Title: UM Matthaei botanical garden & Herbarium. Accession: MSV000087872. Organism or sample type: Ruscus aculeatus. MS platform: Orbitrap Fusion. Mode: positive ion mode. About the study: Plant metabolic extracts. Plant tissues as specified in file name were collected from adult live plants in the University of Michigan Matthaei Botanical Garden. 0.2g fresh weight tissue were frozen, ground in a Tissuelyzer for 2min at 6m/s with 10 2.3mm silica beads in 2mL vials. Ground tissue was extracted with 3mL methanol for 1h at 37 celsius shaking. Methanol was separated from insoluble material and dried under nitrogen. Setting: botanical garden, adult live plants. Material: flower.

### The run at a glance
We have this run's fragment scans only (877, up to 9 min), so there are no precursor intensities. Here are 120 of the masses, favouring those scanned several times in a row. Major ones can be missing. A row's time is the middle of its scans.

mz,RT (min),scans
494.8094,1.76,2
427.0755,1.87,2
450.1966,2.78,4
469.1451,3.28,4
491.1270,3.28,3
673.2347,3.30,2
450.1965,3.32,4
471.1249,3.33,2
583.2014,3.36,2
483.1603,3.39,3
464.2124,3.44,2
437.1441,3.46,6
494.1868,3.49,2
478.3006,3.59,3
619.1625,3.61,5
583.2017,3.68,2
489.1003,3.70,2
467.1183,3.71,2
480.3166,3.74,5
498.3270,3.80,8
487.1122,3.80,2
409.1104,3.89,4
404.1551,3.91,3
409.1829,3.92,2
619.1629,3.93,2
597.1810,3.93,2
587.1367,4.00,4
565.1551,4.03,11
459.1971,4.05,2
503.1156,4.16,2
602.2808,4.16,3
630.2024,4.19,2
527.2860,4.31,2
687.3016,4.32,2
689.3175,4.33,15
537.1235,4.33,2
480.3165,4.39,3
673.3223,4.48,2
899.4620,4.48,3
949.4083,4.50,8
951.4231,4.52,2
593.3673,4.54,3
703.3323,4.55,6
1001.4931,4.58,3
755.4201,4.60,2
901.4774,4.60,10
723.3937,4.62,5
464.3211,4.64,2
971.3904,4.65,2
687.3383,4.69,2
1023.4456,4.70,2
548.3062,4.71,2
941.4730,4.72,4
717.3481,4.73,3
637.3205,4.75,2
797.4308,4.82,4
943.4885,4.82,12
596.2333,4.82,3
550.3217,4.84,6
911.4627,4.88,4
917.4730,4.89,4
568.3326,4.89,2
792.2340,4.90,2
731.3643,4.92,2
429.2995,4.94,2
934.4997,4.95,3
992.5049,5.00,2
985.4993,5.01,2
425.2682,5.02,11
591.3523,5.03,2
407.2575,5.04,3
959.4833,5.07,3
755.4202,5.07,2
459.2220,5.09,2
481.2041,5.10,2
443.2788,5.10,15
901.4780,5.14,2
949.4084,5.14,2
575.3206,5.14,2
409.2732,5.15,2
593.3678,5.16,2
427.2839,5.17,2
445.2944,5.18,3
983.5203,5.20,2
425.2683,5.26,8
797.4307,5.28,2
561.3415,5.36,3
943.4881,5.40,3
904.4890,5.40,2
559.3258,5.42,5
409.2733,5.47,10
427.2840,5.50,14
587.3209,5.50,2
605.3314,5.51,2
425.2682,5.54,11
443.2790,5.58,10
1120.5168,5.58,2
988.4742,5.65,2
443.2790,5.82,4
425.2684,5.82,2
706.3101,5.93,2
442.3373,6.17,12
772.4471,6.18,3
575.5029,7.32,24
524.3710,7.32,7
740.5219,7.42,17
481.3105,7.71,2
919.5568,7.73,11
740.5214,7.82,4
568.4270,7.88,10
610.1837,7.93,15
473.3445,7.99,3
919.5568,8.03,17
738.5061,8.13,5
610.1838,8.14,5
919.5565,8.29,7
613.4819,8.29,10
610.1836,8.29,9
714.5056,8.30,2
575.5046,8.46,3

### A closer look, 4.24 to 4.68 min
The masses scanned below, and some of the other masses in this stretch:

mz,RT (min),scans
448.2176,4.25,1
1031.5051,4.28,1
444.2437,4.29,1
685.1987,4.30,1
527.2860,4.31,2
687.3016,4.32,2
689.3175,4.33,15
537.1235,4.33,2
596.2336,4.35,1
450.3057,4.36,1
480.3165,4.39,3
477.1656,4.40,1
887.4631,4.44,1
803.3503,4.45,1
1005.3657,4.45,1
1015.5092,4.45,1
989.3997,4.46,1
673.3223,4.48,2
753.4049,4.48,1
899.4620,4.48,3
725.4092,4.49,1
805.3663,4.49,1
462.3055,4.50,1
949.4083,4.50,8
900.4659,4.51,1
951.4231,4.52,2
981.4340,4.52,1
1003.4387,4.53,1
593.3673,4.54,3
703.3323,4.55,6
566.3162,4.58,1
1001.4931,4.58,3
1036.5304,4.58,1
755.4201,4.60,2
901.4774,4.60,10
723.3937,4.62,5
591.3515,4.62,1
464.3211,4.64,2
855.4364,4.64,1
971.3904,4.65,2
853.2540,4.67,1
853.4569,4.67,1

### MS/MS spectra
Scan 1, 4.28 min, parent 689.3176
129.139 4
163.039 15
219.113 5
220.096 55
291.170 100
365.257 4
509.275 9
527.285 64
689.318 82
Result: C37H45N4O9+; most likely C37H44N4O9 as [M+H]+. No structure assigned. Likely class: Cinnamic acids and derivatives.
Peaks:
- m/z 129.139 C7H17N2+
- m/z 163.039 C9H7O3+
- m/z 219.113 C12H15N2O2+
- m/z 220.096 C12H14NO3+
- m/z 291.170 C16H23N2O3+
- m/z 527.285 C28H39N4O6+ (C9H6O3 lost)
- m/z 689.318 C37H45N4O9+ precursor
Ranked candidates for C37H44N4O9 [M+H]+:
- NCCCN(CCCCN(CCCNC(=O)C=Cc1ccc(O)c(O)c1)C(=O)C=Cc1ccc(O)c(O)c1)C(=O)C=Cc1ccc(O)c(O)c1, p=16%
- O=C(C=Cc1ccc(O)c(O)c1)NCCCNCCCCN(CCCNC(=O)C=Cc1ccc(O)c(O)c1)C(=O)C=Cc1ccc(O)c(O)c1 (in silico), p=15%
- NCCCNCCCCNCCC(C(=O)C=Cc1ccc(O)c(O)c1)N(C(=O)C=Cc1ccc(O)c(O)c1)C(=O)C=Cc1ccc(O)c(O)c1, p=7%
- not listed, p=62%

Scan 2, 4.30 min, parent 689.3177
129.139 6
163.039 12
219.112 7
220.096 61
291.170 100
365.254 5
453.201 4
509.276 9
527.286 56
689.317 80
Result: C37H45N4O9+; most likely C37H44N4O9 as [M+H]+. No structure assigned. Likely class: Cinnamic acids and derivatives.
Peaks:
- m/z 129.139 C7H17N2+
- m/z 163.039 C9H7O3+
- m/z 219.112 C12H15N2O2+
- m/z 220.096 C12H14NO3+
- m/z 291.170 C16H23N2O3+
- m/z 453.201 C25H29N2O6+
- m/z 527.286 C28H39N4O6+ (C9H6O3 lost)
- m/z 689.317 C37H45N4O9+ precursor
Ranked candidates for C37H44N4O9 [M+H]+:
- NCCCN(CCCCN(CCCNC(=O)C=Cc1ccc(O)c(O)c1)C(=O)C=Cc1ccc(O)c(O)c1)C(=O)C=Cc1ccc(O)c(O)c1, p=16%
- O=C(C=Cc1ccc(O)c(O)c1)NCCCNCCCCN(CCCNC(=O)C=Cc1ccc(O)c(O)c1)C(=O)C=Cc1ccc(O)c(O)c1 (in silico), p=15%
- NCCCNCCCCNCCC(C(=O)C=Cc1ccc(O)c(O)c1)N(C(=O)C=Cc1ccc(O)c(O)c1)C(=O)C=Cc1ccc(O)c(O)c1, p=7%
- not listed, p=62%

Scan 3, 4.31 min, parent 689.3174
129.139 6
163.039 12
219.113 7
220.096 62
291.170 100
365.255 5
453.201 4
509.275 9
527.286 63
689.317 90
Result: C37H45N4O9+; most likely C37H44N4O9 as [M+H]+. No structure assigned. Likely class: Cinnamic acids and derivatives.
Peaks:
- m/z 129.139 C7H17N2+
- m/z 163.039 C9H7O3+
- m/z 219.113 C12H15N2O2+
- m/z 220.096 C12H14NO3+
- m/z 291.170 C16H23N2O3+
- m/z 365.255 C19H33N4O3+
- m/z 453.201 C25H29N2O6+
- m/z 527.286 C28H39N4O6+ (C9H6O3 lost)
- m/z 689.317 C37H45N4O9+ precursor
Ranked candidates for C37H44N4O9 [M+H]+:
- NCCCN(CCCCN(CCCNC(=O)C=Cc1ccc(O)c(O)c1)C(=O)C=Cc1ccc(O)c(O)c1)C(=O)C=Cc1ccc(O)c(O)c1, p=16%
- O=C(C=Cc1ccc(O)c(O)c1)NCCCNCCCCN(CCCNC(=O)C=Cc1ccc(O)c(O)c1)C(=O)C=Cc1ccc(O)c(O)c1 (in silico), p=15%
- NCCCNCCCCNCCC(C(=O)C=Cc1ccc(O)c(O)c1)N(C(=O)C=Cc1ccc(O)c(O)c1)C(=O)C=Cc1ccc(O)c(O)c1, p=7%
- not listed, p=62%

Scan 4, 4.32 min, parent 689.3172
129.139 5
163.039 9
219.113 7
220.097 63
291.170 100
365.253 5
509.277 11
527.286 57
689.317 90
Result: C37H45N4O9+; most likely C37H44N4O9 as [M+H]+. No structure assigned. Likely class: Cinnamic acids and derivatives.
Peaks:
- m/z 129.139 C7H17N2+
- m/z 163.039 C9H7O3+
- m/z 219.113 C12H15N2O2+
- m/z 220.097 C12H14NO3+
- m/z 291.170 C16H23N2O3+
- m/z 509.277 C28H37N4O5+ (C9H8O4 lost)
- m/z 527.286 C28H39N4O6+ (C9H6O3 lost)
- m/z 689.317 C37H45N4O9+ precursor
Ranked candidates for C37H44N4O9 [M+H]+:
- NCCCN(CCCCN(CCCNC(=O)C=Cc1ccc(O)c(O)c1)C(=O)C=Cc1ccc(O)c(O)c1)C(=O)C=Cc1ccc(O)c(O)c1, p=16%
- O=C(C=Cc1ccc(O)c(O)c1)NCCCNCCCCN(CCCNC(=O)C=Cc1ccc(O)c(O)c1)C(=O)C=Cc1ccc(O)c(O)c1 (in silico), p=15%
- NCCCNCCCCNCCC(C(=O)C=Cc1ccc(O)c(O)c1)N(C(=O)C=Cc1ccc(O)c(O)c1)C(=O)C=Cc1ccc(O)c(O)c1, p=7%
- not listed, p=62%

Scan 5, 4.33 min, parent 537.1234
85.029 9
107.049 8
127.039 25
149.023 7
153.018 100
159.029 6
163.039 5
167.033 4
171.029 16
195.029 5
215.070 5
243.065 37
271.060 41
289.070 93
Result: The ion is C24H25O14+. Likely class: Flavonoids.
Peaks:
- m/z 85.029 C4H5O2+
- m/z 107.049 C7H7O+
- m/z 127.039 C6H7O3+
- m/z 149.023 C8H5O3+
- m/z 153.018 C7H5O4+
- m/z 159.029 C6H7O5+
- m/z 163.039 C9H7O3+
- m/z 167.033 C8H7O4+
- m/z 171.029 C7H7O5+
- m/z 195.029 C9H7O5+
- m/z 215.070 C13H11O3+
- m/z 243.065 C14H11O4+
- m/z 271.060 C15H11O5+
- m/z 289.070 C15H13O6+

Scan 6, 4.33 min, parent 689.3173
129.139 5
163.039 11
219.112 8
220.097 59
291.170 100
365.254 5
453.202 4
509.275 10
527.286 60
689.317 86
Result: C37H45N4O9+; most likely C37H44N4O9 as [M+H]+. No structure assigned. Likely class: Cinnamic acids and derivatives.
Peaks:
- m/z 129.139 C7H17N2+
- m/z 163.039 C9H7O3+
- m/z 219.112 C12H15N2O2+
- m/z 220.097 C12H14NO3+
- m/z 291.170 C16H23N2O3+
- m/z 453.202 C25H29N2O6+
- m/z 527.286 C28H39N4O6+ (C9H6O3 lost)
- m/z 689.317 C37H45N4O9+ precursor
Ranked candidates for C37H44N4O9 [M+H]+:
- NCCCN(CCCCN(CCCNC(=O)C=Cc1ccc(O)c(O)c1)C(=O)C=Cc1ccc(O)c(O)c1)C(=O)C=Cc1ccc(O)c(O)c1, p=16%
- O=C(C=Cc1ccc(O)c(O)c1)NCCCNCCCCN(CCCNC(=O)C=Cc1ccc(O)c(O)c1)C(=O)C=Cc1ccc(O)c(O)c1 (in silico), p=15%
- NCCCNCCCCNCCC(C(=O)C=Cc1ccc(O)c(O)c1)N(C(=O)C=Cc1ccc(O)c(O)c1)C(=O)C=Cc1ccc(O)c(O)c1, p=7%
- not listed, p=62%

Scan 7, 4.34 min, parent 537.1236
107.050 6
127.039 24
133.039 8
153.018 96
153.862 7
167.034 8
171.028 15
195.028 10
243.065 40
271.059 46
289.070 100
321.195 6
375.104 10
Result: C24H25O14+; most likely C24H24O14 as [M+H]+. No structure assigned. Likely class: Flavonoids.
Peaks:
- m/z 107.050 C7H7O+
- m/z 127.039 C6H7O3+
- m/z 153.018 C7H5O4+
- m/z 167.034 C8H7O4+
- m/z 171.028 C7H7O5+
- m/z 243.065 C14H11O4+
- m/z 289.070 C15H13O6+
Ranked candidates for C24H24O14 [M+H]+:
- O=C(O)CC(=O)OCC1OC(Oc2cc(O)c3c(c2)OC(c2ccc(O)cc2)C(O)C3=O)C(O)C(O)C1O (in silico), p=6%
- O=C(O)CC(=O)OCC1OC(OC2C(=O)c3c(O)cc(O)cc3OC2c2ccc(O)cc2)C(O)C(O)C1O (in silico), p=5%
- not listed, p=89%

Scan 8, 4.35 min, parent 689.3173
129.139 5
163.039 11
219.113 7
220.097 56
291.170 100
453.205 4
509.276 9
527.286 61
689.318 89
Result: C37H45N4O9+; most likely C37H44N4O9 as [M+H]+. No structure assigned. Likely class: Cinnamic acids and derivatives.
Peaks:
- m/z 129.139 C7H17N2+
- m/z 163.039 C9H7O3+
- m/z 219.113 C12H15N2O2+
- m/z 220.097 C12H14NO3+
- m/z 291.170 C16H23N2O3+
- m/z 527.286 C28H39N4O6+ (C9H6O3 lost)
- m/z 689.318 C37H45N4O9+ precursor
Ranked candidates for C37H44N4O9 [M+H]+:
- NCCCN(CCCCN(CCCNC(=O)C=Cc1ccc(O)c(O)c1)C(=O)C=Cc1ccc(O)c(O)c1)C(=O)C=Cc1ccc(O)c(O)c1, p=16%
- O=C(C=Cc1ccc(O)c(O)c1)NCCCNCCCCN(CCCNC(=O)C=Cc1ccc(O)c(O)c1)C(=O)C=Cc1ccc(O)c(O)c1 (in silico), p=15%
- NCCCNCCCCNCCC(C(=O)C=Cc1ccc(O)c(O)c1)N(C(=O)C=Cc1ccc(O)c(O)c1)C(=O)C=Cc1ccc(O)c(O)c1, p=7%
- not listed, p=62%

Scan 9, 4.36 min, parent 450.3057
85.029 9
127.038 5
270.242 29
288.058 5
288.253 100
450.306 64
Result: C22H44NO8+; most likely C22H43NO8 as [M+H]+. No structure assigned.
Peaks:
- m/z 85.029 C4H5O2+
- m/z 127.038 C6H7O3+
- m/z 270.242 C16H32NO2+ (C6H12O6 lost)
- m/z 288.253 C16H34NO3+ (C6H10O5 lost)
- m/z 450.306 C22H44NO8+ precursor

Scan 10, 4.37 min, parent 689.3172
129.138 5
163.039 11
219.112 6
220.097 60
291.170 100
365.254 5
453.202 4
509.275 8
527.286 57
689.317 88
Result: C37H45N4O9+; most likely C37H44N4O9 as [M+H]+. No structure assigned. Likely class: Cinnamic acids and derivatives.
Peaks:
- m/z 129.138 C7H17N2+
- m/z 163.039 C9H7O3+
- m/z 220.097 C12H14NO3+
- m/z 291.170 C16H23N2O3+
- m/z 453.202 C25H29N2O6+
- m/z 527.286 C28H39N4O6+ (C9H6O3 lost)
- m/z 689.317 C37H45N4O9+ precursor
Ranked candidates for C37H44N4O9 [M+H]+:
- NCCCN(CCCCN(CCCNC(=O)C=Cc1ccc(O)c(O)c1)C(=O)C=Cc1ccc(O)c(O)c1)C(=O)C=Cc1ccc(O)c(O)c1, p=16%
- O=C(C=Cc1ccc(O)c(O)c1)NCCCNCCCCN(CCCNC(=O)C=Cc1ccc(O)c(O)c1)C(=O)C=Cc1ccc(O)c(O)c1 (in silico), p=15%
- NCCCNCCCCNCCC(C(=O)C=Cc1ccc(O)c(O)c1)N(C(=O)C=Cc1ccc(O)c(O)c1)C(=O)C=Cc1ccc(O)c(O)c1, p=7%
- not listed, p=62%

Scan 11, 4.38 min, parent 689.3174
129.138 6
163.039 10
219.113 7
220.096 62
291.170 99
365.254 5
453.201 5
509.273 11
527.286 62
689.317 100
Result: C37H45N4O9+; most likely C37H44N4O9 as [M+H]+. No structure assigned. Likely class: Cinnamic acids and derivatives.
Peaks:
- m/z 129.138 C7H17N2+
- m/z 163.039 C9H7O3+
- m/z 219.113 C12H15N2O2+
- m/z 220.096 C12H14NO3+
- m/z 291.170 C16H23N2O3+
- m/z 453.201 C25H29N2O6+
- m/z 527.286 C28H39N4O6+ (C9H6O3 lost)
- m/z 689.317 C37H45N4O9+ precursor
Ranked candidates for C37H44N4O9 [M+H]+:
- NCCCN(CCCCN(CCCNC(=O)C=Cc1ccc(O)c(O)c1)C(=O)C=Cc1ccc(O)c(O)c1)C(=O)C=Cc1ccc(O)c(O)c1, p=16%
- O=C(C=Cc1ccc(O)c(O)c1)NCCCNCCCCN(CCCNC(=O)C=Cc1ccc(O)c(O)c1)C(=O)C=Cc1ccc(O)c(O)c1 (in silico), p=15%
- NCCCNCCCCNCCC(C(=O)C=Cc1ccc(O)c(O)c1)N(C(=O)C=Cc1ccc(O)c(O)c1)C(=O)C=Cc1ccc(O)c(O)c1, p=7%
- not listed, p=62%

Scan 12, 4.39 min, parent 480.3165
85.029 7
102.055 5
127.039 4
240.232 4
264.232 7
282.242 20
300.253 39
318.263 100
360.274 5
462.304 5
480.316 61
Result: C23H46NO9+; most likely C23H45NO9 as [M+H]+. No structure assigned. Likely class: Fatty Acyls.
Peaks:
- m/z 85.029 C4H5O2+
- m/z 102.055 C4H8NO2+
- m/z 127.039 C6H7O3+
- m/z 240.232 C15H30NO+
- m/z 282.242 C17H32NO2+ (C6H14O7 lost)
- m/z 300.253 C17H34NO3+ (C6H12O6 lost)
- m/z 318.263 C17H36NO4+ (C6H10O5 lost)
- m/z 360.274 C19H38NO5+ (C4H8O4 lost)
- m/z 480.316 C23H46NO9+ precursor

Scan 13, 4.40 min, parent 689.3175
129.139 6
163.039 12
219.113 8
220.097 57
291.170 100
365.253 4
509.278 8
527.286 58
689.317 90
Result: C37H45N4O9+; most likely C37H44N4O9 as [M+H]+. No structure assigned. Likely class: Cinnamic acids and derivatives.
Peaks:
- m/z 129.139 C7H17N2+
- m/z 163.039 C9H7O3+
- m/z 219.113 C12H15N2O2+
- m/z 220.097 C12H14NO3+
- m/z 291.170 C16H23N2O3+
- m/z 527.286 C28H39N4O6+ (C9H6O3 lost)
- m/z 689.317 C37H45N4O9+ precursor
Ranked candidates for C37H44N4O9 [M+H]+:
- NCCCN(CCCCN(CCCNC(=O)C=Cc1ccc(O)c(O)c1)C(=O)C=Cc1ccc(O)c(O)c1)C(=O)C=Cc1ccc(O)c(O)c1, p=16%
- O=C(C=Cc1ccc(O)c(O)c1)NCCCNCCCCN(CCCNC(=O)C=Cc1ccc(O)c(O)c1)C(=O)C=Cc1ccc(O)c(O)c1 (in silico), p=15%
- NCCCNCCCCNCCC(C(=O)C=Cc1ccc(O)c(O)c1)N(C(=O)C=Cc1ccc(O)c(O)c1)C(=O)C=Cc1ccc(O)c(O)c1, p=7%
- not listed, p=62%

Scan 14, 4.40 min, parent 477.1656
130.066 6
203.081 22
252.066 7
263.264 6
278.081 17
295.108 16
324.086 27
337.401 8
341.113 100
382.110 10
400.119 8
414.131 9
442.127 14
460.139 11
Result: Neutral losses: NH3 to 460.139. Fragments with one fitting formula: 130.066 C9H8N+.

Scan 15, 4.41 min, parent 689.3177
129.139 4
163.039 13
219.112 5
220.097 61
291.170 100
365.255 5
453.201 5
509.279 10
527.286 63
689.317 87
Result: C37H45N4O9+; most likely C37H44N4O9 as [M+H]+. No structure assigned. Likely class: Cinnamic acids and derivatives.
Peaks:
- m/z 129.139 C7H17N2+
- m/z 163.039 C9H7O3+
- m/z 220.097 C12H14NO3+
- m/z 291.170 C16H23N2O3+
- m/z 365.255 C19H33N4O3+
- m/z 453.201 C25H29N2O6+
- m/z 509.279 C33H37N2O3+ (C4H8N2O6 lost)
- m/z 527.286 C28H39N4O6+ (C9H6O3 lost)
- m/z 689.317 C37H45N4O9+ precursor
Ranked candidates for C37H44N4O9 [M+H]+:
- NCCCN(CCCCN(CCCNC(=O)C=Cc1ccc(O)c(O)c1)C(=O)C=Cc1ccc(O)c(O)c1)C(=O)C=Cc1ccc(O)c(O)c1, p=16%
- O=C(C=Cc1ccc(O)c(O)c1)NCCCNCCCCN(CCCNC(=O)C=Cc1ccc(O)c(O)c1)C(=O)C=Cc1ccc(O)c(O)c1 (in silico), p=15%
- NCCCNCCCCNCCC(C(=O)C=Cc1ccc(O)c(O)c1)N(C(=O)C=Cc1ccc(O)c(O)c1)C(=O)C=Cc1ccc(O)c(O)c1, p=7%
- not listed, p=62%

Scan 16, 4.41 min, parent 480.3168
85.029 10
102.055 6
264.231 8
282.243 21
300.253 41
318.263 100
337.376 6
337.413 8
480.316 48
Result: C23H46NO9+; most likely C23H45NO9 as [M+H]+. No structure assigned. Likely class: Fatty Acyls.
Peaks:
- m/z 85.029 C4H5O2+
- m/z 102.055 C4H8NO2+
- m/z 282.243 C17H32NO2+ (C6H14O7 lost)
- m/z 300.253 C17H34NO3+ (C6H12O6 lost)
- m/z 318.263 C17H36NO4+ (C6H10O5 lost)
- m/z 480.316 C23H46NO9+ precursor

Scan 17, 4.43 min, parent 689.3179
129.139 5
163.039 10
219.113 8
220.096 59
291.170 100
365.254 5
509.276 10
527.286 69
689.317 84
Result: C37H45N4O9+; most likely C37H44N4O9 as [M+H]+. No structure assigned. Likely class: Cinnamic acids and derivatives.
Peaks:
- m/z 129.139 C7H17N2+
- m/z 163.039 C9H7O3+
- m/z 219.113 C12H15N2O2+
- m/z 220.096 C12H14NO3+
- m/z 291.170 C16H23N2O3+
- m/z 527.286 C28H39N4O6+ (C9H6O3 lost)
- m/z 689.317 C37H45N4O9+ precursor
Ranked candidates for C37H44N4O9 [M+H]+:
- NCCCN(CCCCN(CCCNC(=O)C=Cc1ccc(O)c(O)c1)C(=O)C=Cc1ccc(O)c(O)c1)C(=O)C=Cc1ccc(O)c(O)c1, p=16%
- O=C(C=Cc1ccc(O)c(O)c1)NCCCNCCCCN(CCCNC(=O)C=Cc1ccc(O)c(O)c1)C(=O)C=Cc1ccc(O)c(O)c1 (in silico), p=15%
- NCCCNCCCCNCCC(C(=O)C=Cc1ccc(O)c(O)c1)N(C(=O)C=Cc1ccc(O)c(O)c1)C(=O)C=Cc1ccc(O)c(O)c1, p=7%
- not listed, p=62%

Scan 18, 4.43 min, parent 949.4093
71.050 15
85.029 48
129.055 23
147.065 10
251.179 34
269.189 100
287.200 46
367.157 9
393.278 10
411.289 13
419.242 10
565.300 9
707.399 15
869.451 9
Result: Ion formula probably C44H69O20S+.
Peaks:
- m/z 71.050 C4H7O+
- m/z 85.029 C4H5O2+
- m/z 129.055 C6H9O3+
- m/z 147.065 C6H11O4+
- m/z 251.179 C19H23+
- m/z 269.189 C19H25O+
- m/z 287.200 C19H27O2+
- m/z 367.157 C19H27O5S+
- m/z 393.278 C27H37O2+
- m/z 411.289 C27H39O3+
- m/z 419.242 C24H35O6+
- m/z 565.300 C30H45O10+
- m/z 869.451 C44H69O17+ (SO3 lost)

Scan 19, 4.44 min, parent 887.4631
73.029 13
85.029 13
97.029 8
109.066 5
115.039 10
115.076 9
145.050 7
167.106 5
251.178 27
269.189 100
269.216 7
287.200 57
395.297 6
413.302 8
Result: C44H71O18+; most likely C44H70O18 as [M+H]+. No structure assigned. Likely class: Steroids and steroid derivatives.
Peaks:
- m/z 73.029 C3H5O2+
- m/z 85.029 C4H5O2+
- m/z 97.029 C5H5O2+
- m/z 109.066 C7H9O+
- m/z 115.039 C5H7O3+
- m/z 115.076 C6H11O2+
- m/z 145.050 C6H9O4+
- m/z 167.106 C10H15O2+
- m/z 269.189 C19H25O+

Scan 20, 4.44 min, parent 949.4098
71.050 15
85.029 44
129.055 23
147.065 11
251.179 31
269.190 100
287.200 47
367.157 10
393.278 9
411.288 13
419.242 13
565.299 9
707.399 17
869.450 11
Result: Ion formula probably C44H69O20S+.
Peaks:
- m/z 71.050 C4H7O+
- m/z 85.029 C4H5O2+
- m/z 129.055 C6H9O3+
- m/z 147.065 C6H11O4+
- m/z 251.179 C19H23+
- m/z 269.190 C19H25O+
- m/z 287.200 C19H27O2+
- m/z 367.157 C19H27O5S+
- m/z 393.278 C27H37O2+
- m/z 411.288 C27H39O3+
- m/z 419.242 C24H35O6+
- m/z 565.299 C30H45O10+

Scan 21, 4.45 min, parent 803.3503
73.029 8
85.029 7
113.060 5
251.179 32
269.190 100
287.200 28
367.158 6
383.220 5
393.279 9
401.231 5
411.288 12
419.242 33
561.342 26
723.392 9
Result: Ion formula probably C38H59O16S+.
Peaks:
- m/z 73.029 C3H5O2+
- m/z 85.029 C4H5O2+
- m/z 113.060 C6H9O2+
- m/z 251.179 C19H23+
- m/z 269.190 C19H25O+
- m/z 287.200 C19H27O2+
- m/z 367.158 C19H27O5S+
- m/z 393.279 C27H37O2+
- m/z 419.242 C24H35O6+

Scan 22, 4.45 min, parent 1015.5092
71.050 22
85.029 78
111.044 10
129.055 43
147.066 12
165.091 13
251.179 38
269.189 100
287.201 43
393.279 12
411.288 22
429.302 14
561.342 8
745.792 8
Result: C50H79O21+; most likely C50H78O21 as [M+H]+. No structure assigned. Likely class: Steroids and steroid derivatives.
Peaks:
- m/z 71.050 C4H7O+
- m/z 85.029 C4H5O2+
- m/z 111.044 C6H7O2+
- m/z 129.055 C6H9O3+
- m/z 147.066 C6H11O4+
- m/z 165.091 C10H13O2+
- m/z 251.179 C19H23+
- m/z 269.189 C19H25O+
- m/z 287.201 C19H27O2+
- m/z 393.279 C27H37O2+
- m/z 561.342 C32H49O8+

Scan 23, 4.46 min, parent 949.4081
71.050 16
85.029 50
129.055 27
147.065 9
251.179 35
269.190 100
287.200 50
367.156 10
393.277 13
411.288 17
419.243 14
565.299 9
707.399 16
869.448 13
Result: Ion formula probably C44H69O20S+.
Peaks:
- m/z 71.050 C4H7O+
- m/z 85.029 C4H5O2+
- m/z 129.055 C6H9O3+
- m/z 147.065 C6H11O4+
- m/z 251.179 C19H23+
- m/z 269.190 C19H25O+
- m/z 287.200 C19H27O2+
- m/z 419.243 C24H35O6+

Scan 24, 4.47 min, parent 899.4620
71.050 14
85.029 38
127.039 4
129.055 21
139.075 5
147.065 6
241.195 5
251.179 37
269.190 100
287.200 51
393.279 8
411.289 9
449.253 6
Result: The ion is C45H71O18+. Likely class: Steroids and steroid derivatives.
Peaks:
- m/z 71.050 C4H7O+
- m/z 85.029 C4H5O2+
- m/z 127.039 C6H7O3+
- m/z 129.055 C6H9O3+
- m/z 139.075 C8H11O2+
- m/z 147.065 C6H11O4+
- m/z 241.195 C18H25+
- m/z 251.179 C19H23+
- m/z 269.190 C19H25O+
- m/z 287.200 C19H27O2+
- m/z 393.279 C27H37O2+
- m/z 411.289 C27H39O3+
- m/z 449.253 C25H37O7+

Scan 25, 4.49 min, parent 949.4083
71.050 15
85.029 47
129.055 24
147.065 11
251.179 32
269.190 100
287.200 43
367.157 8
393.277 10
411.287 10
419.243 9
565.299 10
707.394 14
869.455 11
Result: Ion formula probably C44H69O20S+.
Peaks:
- m/z 71.050 C4H7O+
- m/z 85.029 C4H5O2+
- m/z 129.055 C6H9O3+
- m/z 147.065 C6H11O4+
- m/z 251.179 C19H23+
- m/z 269.190 C19H25O+
- m/z 287.200 C19H27O2+
- m/z 367.157 C19H27O5S+
- m/z 419.243 C24H35O6+
- m/z 869.455 C44H69O17+ (SO3 lost)

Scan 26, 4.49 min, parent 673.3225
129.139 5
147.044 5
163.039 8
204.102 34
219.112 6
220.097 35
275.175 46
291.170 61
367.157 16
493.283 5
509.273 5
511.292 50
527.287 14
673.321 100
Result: Fragments with one fitting formula: 129.139 C7H17N2+.

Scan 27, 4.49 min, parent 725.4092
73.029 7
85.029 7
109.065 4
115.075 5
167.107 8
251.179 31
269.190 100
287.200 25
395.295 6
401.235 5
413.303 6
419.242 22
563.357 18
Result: Tentatively CC1CCC2(OC1)OC1CC3C4CC=C5CC(O)CC(OC6OCC(O)C(O)C6OC6OC(CO)C(O)C(O)C6O)C5(C)C4CCC3(C)C1C2C or a related isomer (C38H60O13, [M+H]+). Likely class: Steroids and steroid derivatives.
Peaks:
- m/z 73.029 C3H5O2+
- m/z 85.029 C4H5O2+
- m/z 109.065 C7H9O+
- m/z 115.075 C6H11O2+
- m/z 167.107 C10H15O2+
- m/z 251.179 C19H23+
- m/z 269.190 C19H25O+
- m/z 287.200 C19H27O2+
- m/z 395.295 C27H39O2+
- m/z 419.242 C24H35O6+
- m/z 563.357 C32H51O8+ (C6H10O5 lost)

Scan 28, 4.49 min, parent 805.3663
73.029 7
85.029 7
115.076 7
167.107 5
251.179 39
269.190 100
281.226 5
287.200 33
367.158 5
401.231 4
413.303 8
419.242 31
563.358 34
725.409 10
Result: Fragments with one fitting formula: 115.076 C6H11O2+, 85.029 C4H5O2+.

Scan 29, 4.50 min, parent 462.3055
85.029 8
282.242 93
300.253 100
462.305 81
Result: Ion formula probably C23H44NO8+.
Peaks:
- m/z 85.029 C4H5O2+
- m/z 282.242 C17H32NO2+ (C6H12O6 lost)
- m/z 300.253 C17H34NO3+ (C6H10O5 lost)
- m/z 462.305 C23H44NO8+ precursor

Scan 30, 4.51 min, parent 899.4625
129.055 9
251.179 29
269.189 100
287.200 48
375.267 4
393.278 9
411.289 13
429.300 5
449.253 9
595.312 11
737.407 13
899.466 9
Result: C45H71O18+; most likely C45H70O18 as [M+H]+. No structure assigned. Likely class: Steroids and steroid derivatives.
Peaks:
- m/z 129.055 C6H9O3+
- m/z 251.179 C19H23+
- m/z 269.189 C19H25O+
- m/z 287.200 C19H27O2+
- m/z 375.267 C27H35O+
- m/z 393.278 C27H37O2+
- m/z 411.289 C27H39O3+
- m/z 429.300 C27H41O4+
- m/z 449.253 C25H37O7+
- m/z 595.312 C31H47O11+
- m/z 899.466 C45H71O18+ precursor

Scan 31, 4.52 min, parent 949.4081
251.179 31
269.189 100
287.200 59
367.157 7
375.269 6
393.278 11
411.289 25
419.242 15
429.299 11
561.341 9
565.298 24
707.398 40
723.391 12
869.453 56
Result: Ion formula probably C44H69O20S+.
Peaks:
- m/z 251.179 C19H23+
- m/z 269.189 C19H25O+
- m/z 287.200 C19H27O2+
- m/z 367.157 C19H27O5S+
- m/z 375.269 C27H35O+
- m/z 393.278 C27H37O2+
- m/z 411.289 C27H39O3+
- m/z 419.242 C24H35O6+
- m/z 429.299 C27H41O4+
- m/z 561.341 C32H49O8+
- m/z 707.398 C42H59O7S+
- m/z 723.391 C42H59O8S+
- m/z 869.453 C44H69O17+ (SO3 lost)

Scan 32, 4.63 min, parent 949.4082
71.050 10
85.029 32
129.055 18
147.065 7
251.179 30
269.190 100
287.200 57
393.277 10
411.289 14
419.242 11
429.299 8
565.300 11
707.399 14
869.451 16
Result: Ion formula probably C44H69O20S+.
Peaks:
- m/z 71.050 C4H7O+
- m/z 85.029 C4H5O2+
- m/z 129.055 C6H9O3+
- m/z 147.065 C6H11O4+
- m/z 251.179 C19H23+
- m/z 269.190 C19H25O+
- m/z 287.200 C19H27O2+
- m/z 411.289 C27H39O3+
- m/z 429.299 C27H41O4+
- m/z 565.300 C30H45O10+
- m/z 869.451 C44H69O17+ (SO3 lost)

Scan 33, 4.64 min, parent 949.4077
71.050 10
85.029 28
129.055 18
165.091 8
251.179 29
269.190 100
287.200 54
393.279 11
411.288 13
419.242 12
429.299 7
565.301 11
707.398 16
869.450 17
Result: Ion formula probably C44H69O20S+.
Peaks:
- m/z 71.050 C4H7O+
- m/z 85.029 C4H5O2+
- m/z 129.055 C6H9O3+
- m/z 165.091 C10H13O2+
- m/z 251.179 C19H23+
- m/z 269.190 C19H25O+
- m/z 287.200 C19H27O2+
- m/z 393.279 C27H37O2+
- m/z 411.288 C27H39O3+
- m/z 419.242 C24H35O6+
- m/z 429.299 C27H41O4+
- m/z 565.301 C30H45O10+
- m/z 707.398 C42H59O7S+

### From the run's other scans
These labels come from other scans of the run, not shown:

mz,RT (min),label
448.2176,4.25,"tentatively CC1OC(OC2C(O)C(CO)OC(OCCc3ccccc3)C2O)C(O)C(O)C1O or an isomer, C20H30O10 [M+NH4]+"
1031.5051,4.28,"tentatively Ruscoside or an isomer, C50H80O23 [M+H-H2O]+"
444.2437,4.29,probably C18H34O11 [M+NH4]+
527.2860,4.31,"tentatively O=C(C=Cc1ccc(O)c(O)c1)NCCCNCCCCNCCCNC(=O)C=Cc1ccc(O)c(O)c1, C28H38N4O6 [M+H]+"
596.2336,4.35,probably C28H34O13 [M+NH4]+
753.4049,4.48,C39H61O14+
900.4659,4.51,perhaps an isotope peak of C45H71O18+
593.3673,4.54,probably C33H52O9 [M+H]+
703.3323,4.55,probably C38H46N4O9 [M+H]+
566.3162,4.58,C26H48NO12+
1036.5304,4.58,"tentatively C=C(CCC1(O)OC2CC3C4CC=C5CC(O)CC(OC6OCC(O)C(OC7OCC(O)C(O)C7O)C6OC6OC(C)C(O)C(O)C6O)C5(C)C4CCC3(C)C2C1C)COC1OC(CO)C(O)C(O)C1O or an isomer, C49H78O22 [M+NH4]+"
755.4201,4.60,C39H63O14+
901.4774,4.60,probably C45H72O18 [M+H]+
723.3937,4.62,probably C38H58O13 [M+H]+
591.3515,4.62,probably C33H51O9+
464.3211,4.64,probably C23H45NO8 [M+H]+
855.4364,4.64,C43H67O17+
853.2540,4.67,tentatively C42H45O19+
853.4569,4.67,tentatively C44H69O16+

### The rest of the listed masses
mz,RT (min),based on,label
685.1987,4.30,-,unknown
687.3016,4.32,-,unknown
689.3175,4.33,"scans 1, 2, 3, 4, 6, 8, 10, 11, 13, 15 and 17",probably C37H44N4O9 [M+H]+
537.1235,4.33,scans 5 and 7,probably C24H24O14 [M+H]+
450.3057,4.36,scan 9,probably C22H43NO8 [M+H]+
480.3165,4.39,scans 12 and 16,probably C23H45NO9 [M+H]+
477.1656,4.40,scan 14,unknown
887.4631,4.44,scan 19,probably C44H70O18 [M+H]+
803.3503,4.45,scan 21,tentatively C38H59O16S+
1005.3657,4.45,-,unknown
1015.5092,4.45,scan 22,probably C50H78O21 [M+H]+
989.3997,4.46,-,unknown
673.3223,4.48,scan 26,unknown
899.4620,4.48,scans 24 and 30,probably C45H70O18 [M+H]+
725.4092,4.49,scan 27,"tentatively CC1CCC2(OC1)OC1CC3C4CC=C5CC(O)CC(OC6OCC(O)C(O)C6OC6OC(CO)C(O)C(O)C6O)C5(C)C4CCC3(C)C1C2C or an isomer, C38H60O13 [M+H]+"
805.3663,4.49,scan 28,unknown
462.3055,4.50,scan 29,tentatively C23H44NO8+
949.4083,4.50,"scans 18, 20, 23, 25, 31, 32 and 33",tentatively C44H69O20S+
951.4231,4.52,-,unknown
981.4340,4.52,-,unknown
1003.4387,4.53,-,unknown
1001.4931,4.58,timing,probably [M+H-H2O]+ of the molecule that gives 1036.5304 (C49H78O22)
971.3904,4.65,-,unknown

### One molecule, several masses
- At 4.58 min, 2 masses probably come from one molecule, tentatively C=C(CCC1(O)OC2CC3C4CC=C5CC(O)CC(OC6OCC(O)C(OC7OCC(O)C(O)C7O)C6OC6OC(C)C(O)C(O)C6O)C5(C)C4CCC3(C)C2C1C)COC1OC(CO)C(O)C(O)C1O or an isomer (C49H78O22): 1036.5304 [M+NH4]+ and 1001.4931 [M+H-H2O]+.